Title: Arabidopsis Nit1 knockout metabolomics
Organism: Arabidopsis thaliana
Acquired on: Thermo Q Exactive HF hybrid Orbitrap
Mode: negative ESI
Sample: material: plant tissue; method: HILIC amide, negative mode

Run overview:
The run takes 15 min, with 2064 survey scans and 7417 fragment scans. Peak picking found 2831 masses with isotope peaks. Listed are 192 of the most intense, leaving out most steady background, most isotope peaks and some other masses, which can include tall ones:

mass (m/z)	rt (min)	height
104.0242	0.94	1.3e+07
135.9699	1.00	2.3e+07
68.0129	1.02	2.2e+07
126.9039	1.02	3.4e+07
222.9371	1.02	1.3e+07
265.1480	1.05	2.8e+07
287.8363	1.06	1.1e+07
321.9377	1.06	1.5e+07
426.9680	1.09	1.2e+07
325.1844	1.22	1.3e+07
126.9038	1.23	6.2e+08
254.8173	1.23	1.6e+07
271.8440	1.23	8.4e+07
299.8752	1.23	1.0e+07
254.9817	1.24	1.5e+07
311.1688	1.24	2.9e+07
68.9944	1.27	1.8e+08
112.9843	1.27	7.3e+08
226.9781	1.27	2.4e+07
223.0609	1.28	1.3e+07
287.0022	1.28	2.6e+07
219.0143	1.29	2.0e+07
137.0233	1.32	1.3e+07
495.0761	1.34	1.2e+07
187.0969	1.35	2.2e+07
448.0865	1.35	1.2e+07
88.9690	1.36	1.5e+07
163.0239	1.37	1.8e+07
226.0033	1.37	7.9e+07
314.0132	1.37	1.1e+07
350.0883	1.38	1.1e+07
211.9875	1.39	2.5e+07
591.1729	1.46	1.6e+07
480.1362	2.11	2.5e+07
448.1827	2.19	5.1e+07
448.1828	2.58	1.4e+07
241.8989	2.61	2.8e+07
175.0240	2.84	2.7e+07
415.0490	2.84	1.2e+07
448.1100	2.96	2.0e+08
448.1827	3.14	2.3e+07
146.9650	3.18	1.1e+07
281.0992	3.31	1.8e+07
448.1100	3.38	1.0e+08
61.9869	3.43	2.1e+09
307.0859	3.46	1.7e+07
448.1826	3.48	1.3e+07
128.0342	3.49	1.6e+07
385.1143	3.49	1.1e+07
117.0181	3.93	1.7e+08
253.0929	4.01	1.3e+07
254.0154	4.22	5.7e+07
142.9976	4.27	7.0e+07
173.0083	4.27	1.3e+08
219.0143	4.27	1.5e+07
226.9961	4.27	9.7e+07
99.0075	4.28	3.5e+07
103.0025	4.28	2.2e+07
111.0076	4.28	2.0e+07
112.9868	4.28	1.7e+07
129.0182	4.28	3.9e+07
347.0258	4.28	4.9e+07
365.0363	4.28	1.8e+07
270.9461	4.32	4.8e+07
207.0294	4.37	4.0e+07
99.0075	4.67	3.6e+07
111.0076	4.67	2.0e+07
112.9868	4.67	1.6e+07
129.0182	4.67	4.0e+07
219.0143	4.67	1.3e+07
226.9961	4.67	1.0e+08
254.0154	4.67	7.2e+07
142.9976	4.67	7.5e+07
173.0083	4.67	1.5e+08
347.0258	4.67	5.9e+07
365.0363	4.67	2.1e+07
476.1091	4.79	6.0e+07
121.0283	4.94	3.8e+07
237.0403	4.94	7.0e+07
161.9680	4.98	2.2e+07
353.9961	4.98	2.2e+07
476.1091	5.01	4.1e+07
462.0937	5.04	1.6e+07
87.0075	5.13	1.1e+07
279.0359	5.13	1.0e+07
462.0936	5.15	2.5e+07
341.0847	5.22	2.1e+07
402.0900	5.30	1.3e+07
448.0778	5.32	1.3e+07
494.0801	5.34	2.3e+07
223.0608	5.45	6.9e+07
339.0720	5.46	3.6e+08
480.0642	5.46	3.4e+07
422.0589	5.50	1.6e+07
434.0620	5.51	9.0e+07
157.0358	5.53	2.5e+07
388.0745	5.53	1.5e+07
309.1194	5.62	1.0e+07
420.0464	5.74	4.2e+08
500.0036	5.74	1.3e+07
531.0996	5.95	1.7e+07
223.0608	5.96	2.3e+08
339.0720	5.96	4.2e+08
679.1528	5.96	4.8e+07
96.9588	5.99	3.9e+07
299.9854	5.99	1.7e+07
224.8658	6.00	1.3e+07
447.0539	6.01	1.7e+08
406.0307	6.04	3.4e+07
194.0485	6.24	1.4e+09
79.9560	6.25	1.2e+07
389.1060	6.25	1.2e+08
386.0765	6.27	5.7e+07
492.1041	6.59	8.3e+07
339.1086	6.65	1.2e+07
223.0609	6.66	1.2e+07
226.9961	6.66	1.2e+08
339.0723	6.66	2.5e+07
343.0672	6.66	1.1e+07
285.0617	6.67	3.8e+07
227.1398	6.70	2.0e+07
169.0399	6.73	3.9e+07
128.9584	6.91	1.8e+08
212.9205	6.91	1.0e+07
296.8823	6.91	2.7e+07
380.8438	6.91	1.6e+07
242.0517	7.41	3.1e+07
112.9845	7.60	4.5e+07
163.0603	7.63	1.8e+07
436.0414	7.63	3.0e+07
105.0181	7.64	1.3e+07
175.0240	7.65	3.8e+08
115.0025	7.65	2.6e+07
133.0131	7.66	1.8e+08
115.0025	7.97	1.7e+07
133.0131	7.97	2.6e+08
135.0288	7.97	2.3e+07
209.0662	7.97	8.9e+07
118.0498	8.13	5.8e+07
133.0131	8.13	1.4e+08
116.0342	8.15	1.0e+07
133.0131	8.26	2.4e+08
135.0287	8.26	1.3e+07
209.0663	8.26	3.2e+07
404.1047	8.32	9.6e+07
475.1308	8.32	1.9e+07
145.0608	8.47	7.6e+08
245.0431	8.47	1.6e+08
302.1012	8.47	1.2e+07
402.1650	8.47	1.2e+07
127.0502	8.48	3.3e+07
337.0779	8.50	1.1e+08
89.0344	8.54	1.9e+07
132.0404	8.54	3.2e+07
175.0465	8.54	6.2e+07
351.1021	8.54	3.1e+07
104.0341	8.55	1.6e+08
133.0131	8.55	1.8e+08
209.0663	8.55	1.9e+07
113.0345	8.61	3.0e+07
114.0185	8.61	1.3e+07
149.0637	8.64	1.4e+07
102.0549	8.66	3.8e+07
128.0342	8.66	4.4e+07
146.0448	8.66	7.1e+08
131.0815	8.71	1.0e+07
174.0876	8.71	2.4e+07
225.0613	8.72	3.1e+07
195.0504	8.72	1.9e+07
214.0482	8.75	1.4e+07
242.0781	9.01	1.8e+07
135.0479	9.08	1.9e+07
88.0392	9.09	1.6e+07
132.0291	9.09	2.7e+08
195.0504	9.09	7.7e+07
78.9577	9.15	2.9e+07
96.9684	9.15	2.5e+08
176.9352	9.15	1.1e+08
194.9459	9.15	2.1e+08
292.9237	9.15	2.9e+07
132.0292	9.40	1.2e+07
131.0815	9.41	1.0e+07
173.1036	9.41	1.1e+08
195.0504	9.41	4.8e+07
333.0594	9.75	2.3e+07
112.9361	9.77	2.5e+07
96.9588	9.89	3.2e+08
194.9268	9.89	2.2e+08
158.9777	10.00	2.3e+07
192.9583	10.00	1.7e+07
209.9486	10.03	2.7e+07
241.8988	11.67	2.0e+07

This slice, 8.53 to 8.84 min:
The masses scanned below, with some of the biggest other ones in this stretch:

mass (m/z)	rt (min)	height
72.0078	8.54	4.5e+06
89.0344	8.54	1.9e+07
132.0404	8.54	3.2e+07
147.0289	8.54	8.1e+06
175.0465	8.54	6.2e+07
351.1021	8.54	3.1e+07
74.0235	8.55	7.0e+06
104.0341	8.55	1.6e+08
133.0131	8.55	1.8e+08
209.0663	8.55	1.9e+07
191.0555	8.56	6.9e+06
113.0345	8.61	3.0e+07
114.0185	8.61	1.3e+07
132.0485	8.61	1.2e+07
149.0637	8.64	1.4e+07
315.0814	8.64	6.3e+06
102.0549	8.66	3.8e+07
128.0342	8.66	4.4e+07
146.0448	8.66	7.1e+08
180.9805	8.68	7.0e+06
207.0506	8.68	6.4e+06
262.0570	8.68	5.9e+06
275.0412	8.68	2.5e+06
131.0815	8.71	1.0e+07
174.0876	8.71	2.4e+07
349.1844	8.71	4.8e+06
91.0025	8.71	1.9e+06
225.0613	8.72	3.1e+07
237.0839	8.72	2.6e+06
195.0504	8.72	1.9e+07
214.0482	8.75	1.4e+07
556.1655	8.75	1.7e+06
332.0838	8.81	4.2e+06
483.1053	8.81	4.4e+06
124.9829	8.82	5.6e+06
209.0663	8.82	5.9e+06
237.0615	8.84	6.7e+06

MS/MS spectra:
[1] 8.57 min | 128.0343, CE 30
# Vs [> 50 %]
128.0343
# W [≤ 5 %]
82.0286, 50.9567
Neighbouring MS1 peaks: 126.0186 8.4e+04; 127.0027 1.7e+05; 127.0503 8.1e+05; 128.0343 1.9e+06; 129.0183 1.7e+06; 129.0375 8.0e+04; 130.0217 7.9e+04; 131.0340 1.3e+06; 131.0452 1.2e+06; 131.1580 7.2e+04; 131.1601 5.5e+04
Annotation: The ion is C5H6NO3-. Class: Carboxylic acids and derivatives. A better scan would help confirm this.
Peaks:
- m/z 82.0286 C4H4NO-
- m/z 128.0343 C5H6NO3- precursor

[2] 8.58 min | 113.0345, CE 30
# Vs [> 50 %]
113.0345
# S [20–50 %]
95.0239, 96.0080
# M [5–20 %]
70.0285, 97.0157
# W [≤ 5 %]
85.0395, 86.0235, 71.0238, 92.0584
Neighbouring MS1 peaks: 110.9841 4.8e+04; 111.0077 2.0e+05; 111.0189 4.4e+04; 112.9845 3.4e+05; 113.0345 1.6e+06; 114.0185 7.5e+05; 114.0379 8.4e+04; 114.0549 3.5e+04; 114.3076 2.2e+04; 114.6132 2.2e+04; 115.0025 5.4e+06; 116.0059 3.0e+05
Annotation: C4H5N2O2-; most likely C4H6N2O2 as [M-H]-. No structure assigned.
Possible structures for C4H6N2O2 [M-H]- (probability):
- 3-amino-5-hydroxy-3,4-dihydropyrrol-2-one, NC1CC(O)=NC1=O (0.14)
- 1,6-dihydropyrimidine-2,6-diol, OC1=NC=CC(O)N1 (0.05)
- 2,5-Diketopiperazine, OC1=NCC(O)=NC1 (0.04)
- none of these (0.77)
Peaks:
- m/z 70.0285 C3H4NO-
- m/z 71.0238 C2H3N2O-
- m/z 85.0395 C3H5N2O-
- m/z 86.0235 C3H4NO2-
- m/z 95.0239 C4H3N2O-
- m/z 96.0080 C4H2NO2-
- m/z 113.0345 C4H5N2O2- precursor

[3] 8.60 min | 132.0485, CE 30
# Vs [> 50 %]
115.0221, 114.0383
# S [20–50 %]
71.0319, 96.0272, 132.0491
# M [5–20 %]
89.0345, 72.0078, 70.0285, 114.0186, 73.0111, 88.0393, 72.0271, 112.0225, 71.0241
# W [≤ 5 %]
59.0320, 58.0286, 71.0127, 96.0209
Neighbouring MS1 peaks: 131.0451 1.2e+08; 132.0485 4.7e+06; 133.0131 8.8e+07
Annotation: Precursor loses NH3 to 115.0221, 2 H2O to 96.0272. Fragments with one fitting formula: 70.0285 C3H4NO-.

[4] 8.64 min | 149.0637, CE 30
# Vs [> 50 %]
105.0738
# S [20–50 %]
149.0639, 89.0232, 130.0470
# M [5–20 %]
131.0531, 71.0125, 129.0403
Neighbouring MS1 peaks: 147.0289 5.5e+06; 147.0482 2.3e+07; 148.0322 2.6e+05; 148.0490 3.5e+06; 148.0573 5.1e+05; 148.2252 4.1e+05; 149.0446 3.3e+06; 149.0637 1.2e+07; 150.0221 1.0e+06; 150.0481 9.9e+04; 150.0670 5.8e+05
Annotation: Formula candidates: C6H13O2S- 0.71. If right, neutral C6H14O2S, [M-H]-. If C6H13O2S-: peaks explained: 131.0531 C6H11OS-, 105.0738 C5H13S-, 71.0125 C3H3O2-. Precursor loses CO2 to 105.0738.

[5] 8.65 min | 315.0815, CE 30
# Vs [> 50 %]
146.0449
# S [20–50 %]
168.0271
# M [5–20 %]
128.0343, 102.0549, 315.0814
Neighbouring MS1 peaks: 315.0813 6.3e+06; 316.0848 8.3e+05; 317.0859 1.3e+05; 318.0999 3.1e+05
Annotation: Formula candidates: C12H15N2O8- 0.32. Fragments with one fitting formula: 128.0343 C5H6NO3-, 102.0549 C4H8NO2-.

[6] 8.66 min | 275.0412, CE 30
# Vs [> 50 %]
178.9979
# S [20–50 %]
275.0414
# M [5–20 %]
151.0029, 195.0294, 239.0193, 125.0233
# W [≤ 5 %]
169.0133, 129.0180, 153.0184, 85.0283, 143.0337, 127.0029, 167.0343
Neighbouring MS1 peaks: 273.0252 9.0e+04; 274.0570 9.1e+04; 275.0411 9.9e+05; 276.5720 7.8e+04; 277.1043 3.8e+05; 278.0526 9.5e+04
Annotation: Ion formula probably C10H11O9-.
Peaks:
- m/z 85.0283 C4H5O2-
- m/z 125.0233 C6H5O3-
- m/z 129.0180 C5H5O4-
- m/z 153.0184 C7H5O4-
- m/z 169.0133 C7H5O5-
- m/z 195.0294 C9H7O5-
- m/z 239.0193 C10H7O7-
- m/z 275.0414 C10H11O9- precursor

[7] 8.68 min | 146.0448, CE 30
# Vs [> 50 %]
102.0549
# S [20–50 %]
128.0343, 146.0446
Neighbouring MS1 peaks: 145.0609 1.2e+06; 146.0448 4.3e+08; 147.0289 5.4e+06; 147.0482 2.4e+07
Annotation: The ion is C5H8NO4-. A better scan would help confirm this.
Peaks:
- m/z 102.0549 C4H8NO2-
- m/z 128.0343 C5H6NO3-
- m/z 146.0446 C5H8NO4- precursor

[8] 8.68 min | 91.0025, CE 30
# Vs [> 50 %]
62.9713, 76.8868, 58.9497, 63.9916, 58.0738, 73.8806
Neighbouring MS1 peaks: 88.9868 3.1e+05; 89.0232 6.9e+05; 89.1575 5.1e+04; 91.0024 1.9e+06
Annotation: Reads as inorganic or metal-containing ion.

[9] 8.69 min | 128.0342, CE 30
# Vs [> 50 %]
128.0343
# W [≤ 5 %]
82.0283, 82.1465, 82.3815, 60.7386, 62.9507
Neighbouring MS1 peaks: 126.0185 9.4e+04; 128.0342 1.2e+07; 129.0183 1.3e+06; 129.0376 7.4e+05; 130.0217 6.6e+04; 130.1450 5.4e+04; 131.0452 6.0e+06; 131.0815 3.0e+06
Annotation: Elutes with scan 7, which has this ion among its fragments, so it may be a piece broken off in the ion source. Going by this scan only: The ion is C5H6NO3-.

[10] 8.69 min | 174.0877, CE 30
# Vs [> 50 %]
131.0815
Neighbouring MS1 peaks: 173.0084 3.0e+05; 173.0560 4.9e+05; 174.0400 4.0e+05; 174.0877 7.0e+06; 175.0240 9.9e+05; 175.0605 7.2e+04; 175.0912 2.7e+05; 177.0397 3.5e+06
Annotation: [M-H]- of C6H13N3O3, probably Citrulline, NC(=O)NCCCC(N)C(=O)O. Class: Carboxylic acids and derivatives.
Possible structures for C6H13N3O3 [M-H]- (probability):
- Citrulline, NC(=O)NCCCC(N)C(=O)O (0.78)
- none of these (0.22)
Peaks:
- m/z 131.0815 C5H11N2O2-

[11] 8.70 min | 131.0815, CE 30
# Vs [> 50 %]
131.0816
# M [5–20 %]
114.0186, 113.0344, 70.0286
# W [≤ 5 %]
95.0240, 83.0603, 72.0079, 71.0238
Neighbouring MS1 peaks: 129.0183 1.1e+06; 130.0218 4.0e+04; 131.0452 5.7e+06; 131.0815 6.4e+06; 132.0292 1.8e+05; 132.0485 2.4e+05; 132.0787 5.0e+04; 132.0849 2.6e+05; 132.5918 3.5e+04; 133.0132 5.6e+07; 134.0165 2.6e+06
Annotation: Comes out with scan 10, whose fragments include this mass, so it may be a piece broken off in the ion source. From this scan alone: The ion is C5H11N2O2-.

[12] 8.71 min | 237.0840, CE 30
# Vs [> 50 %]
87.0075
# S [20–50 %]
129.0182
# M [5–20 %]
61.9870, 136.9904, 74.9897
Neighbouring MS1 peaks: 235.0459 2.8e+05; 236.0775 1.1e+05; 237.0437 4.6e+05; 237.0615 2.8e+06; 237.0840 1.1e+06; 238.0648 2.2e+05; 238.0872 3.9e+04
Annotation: Comes out with scan 10, and the two masses fit one molecule, C6H13N3O3, as [M-H]- there and [M+NO3]- here. From this scan alone: Formula candidates: C6H13N4O6- 0.82. Fragments with one fitting formula: 87.0075 C3H3O3-. The spectrum may be mixed.

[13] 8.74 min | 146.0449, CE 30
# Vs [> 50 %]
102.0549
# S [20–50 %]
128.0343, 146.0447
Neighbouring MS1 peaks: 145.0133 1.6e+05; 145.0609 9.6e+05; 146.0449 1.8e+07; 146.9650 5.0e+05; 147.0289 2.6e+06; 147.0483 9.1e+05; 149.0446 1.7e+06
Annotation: Likely glutamic acid, NC(CCC(=O)O)C(=O)O or a close isomer (C5H9NO4, [M-H]-). Class: Carboxylic acids and derivatives.
Possible structures for C5H9NO4 [M-H]- (probability):
- glutamic acid, NC(CCC(=O)O)C(=O)O (0.48)
- none of these (0.52)
Peaks:
- m/z 102.0549 C4H8NO2-
- m/z 128.0343 C5H6NO3-
- m/z 146.0447 C5H8NO4- precursor

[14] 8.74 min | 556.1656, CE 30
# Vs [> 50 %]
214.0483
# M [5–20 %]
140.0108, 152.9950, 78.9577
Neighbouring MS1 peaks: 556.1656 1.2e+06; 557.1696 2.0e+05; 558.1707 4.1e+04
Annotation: Formula candidates: C17H35NO17P- 0.42; C28H32NO7P2- 0.09.

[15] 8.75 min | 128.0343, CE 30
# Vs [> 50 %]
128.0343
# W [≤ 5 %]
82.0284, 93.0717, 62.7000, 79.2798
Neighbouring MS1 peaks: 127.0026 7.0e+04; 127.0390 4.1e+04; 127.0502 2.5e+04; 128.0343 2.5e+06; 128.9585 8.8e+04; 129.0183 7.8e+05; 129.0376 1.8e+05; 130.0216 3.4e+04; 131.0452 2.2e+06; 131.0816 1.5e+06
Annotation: Comes out with scan 13, whose fragments include this mass, so it may be a piece formed before the scan. From this scan alone: Ion formula probably C5H6NO3-. A better scan would help confirm this.

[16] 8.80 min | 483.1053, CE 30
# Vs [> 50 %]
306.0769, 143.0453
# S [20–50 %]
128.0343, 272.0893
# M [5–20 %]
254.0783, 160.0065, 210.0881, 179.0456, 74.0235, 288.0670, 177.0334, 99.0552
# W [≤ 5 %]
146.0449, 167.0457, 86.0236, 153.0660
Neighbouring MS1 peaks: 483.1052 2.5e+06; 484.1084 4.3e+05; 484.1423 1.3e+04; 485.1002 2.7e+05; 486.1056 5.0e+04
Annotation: Ion formula probably C16H27N4O7S3-.
Possible structures for C16H28N4O7S3 [M-H]- (probability):
- Sulforaphane-glutathione, C[S+]([O-])CCCCN=C(S)SCC(NC(=O)CCC(N)C(=O)O)C(=O)NCC(=O)O (0.49)
- none of these (0.51)
Peaks:
- m/z 74.0235 C2H4NO2-
- m/z 99.0552 C4H7N2O-
- m/z 128.0343 C5H6NO3-
- m/z 143.0453 C5H7N2O3-
- m/z 146.0449 C5H8NO4-
- m/z 160.0065 C5H6NO3S-
- m/z 167.0457 C7H7N2O3-
- m/z 179.0456 C8H7N2O3-

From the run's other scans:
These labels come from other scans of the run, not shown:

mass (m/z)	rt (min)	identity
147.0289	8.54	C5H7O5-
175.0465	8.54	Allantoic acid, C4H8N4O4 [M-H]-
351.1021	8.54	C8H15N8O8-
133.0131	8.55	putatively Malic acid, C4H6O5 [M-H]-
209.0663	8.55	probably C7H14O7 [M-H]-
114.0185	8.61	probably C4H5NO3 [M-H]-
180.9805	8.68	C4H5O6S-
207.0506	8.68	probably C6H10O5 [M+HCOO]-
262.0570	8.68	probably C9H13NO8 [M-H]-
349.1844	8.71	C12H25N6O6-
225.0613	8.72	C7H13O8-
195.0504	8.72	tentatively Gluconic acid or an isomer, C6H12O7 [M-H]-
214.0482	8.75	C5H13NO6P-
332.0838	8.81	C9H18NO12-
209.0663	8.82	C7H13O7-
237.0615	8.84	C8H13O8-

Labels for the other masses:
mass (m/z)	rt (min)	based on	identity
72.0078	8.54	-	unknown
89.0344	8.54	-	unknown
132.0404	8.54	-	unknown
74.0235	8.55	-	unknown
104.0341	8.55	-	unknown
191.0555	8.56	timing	probably [M-H-H2O]- of the molecule that gives 209.0663 (C7H14O7)
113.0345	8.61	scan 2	probably C4H6N2O2 [M-H]-
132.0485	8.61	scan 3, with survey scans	probably an isotope peak of 131.0451
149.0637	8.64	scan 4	unknown
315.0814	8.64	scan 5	unknown
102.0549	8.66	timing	probably an in-source fragment of the molecule that gives 146.0448 (likely glutamic acid or an isomer)
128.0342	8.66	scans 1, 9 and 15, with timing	C5H6NO3-, probably an in-source fragment of the molecule that gives 146.0448 (likely glutamic acid or an isomer)
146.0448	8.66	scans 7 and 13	likely glutamic acid or an isomer, C5H9NO4 [M-H]-
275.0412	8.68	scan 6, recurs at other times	tentatively C10H11O9- (perhaps background, or a peak's tail)
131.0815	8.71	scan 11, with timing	C5H11N2O2-, probably an in-source fragment of the molecule that gives 174.0876 (likely Citrulline)
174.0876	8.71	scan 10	likely Citrulline, C6H13N3O3 [M-H]-
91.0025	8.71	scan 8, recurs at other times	probably an inorganic or metal-containing ion (perhaps background, or a peak's tail)
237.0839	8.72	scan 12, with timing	probably [M+NO3]- of the molecule that gives 174.0876 (likely Citrulline)
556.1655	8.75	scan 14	unknown
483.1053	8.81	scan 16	tentatively C16H27N4O7S3-
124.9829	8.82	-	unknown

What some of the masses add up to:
- At 8.55 min, 2 masses probably come from one molecule, C7H14O7: 209.0663 [M-H]- and 191.0555 [M-H-H2O]-.
- At 8.66 min, 3 masses probably come from one molecule, likely glutamic acid or an isomer (C5H9NO4): 146.0448 [M-H]-, 102.0549 fragment and 128.0342 fragment.
- At 8.71 min, 3 masses probably come from one molecule, likely Citrulline (C6H13N3O3): 174.0876 [M-H]-, 237.0839 [M+NO3]- and 131.0815 fragment.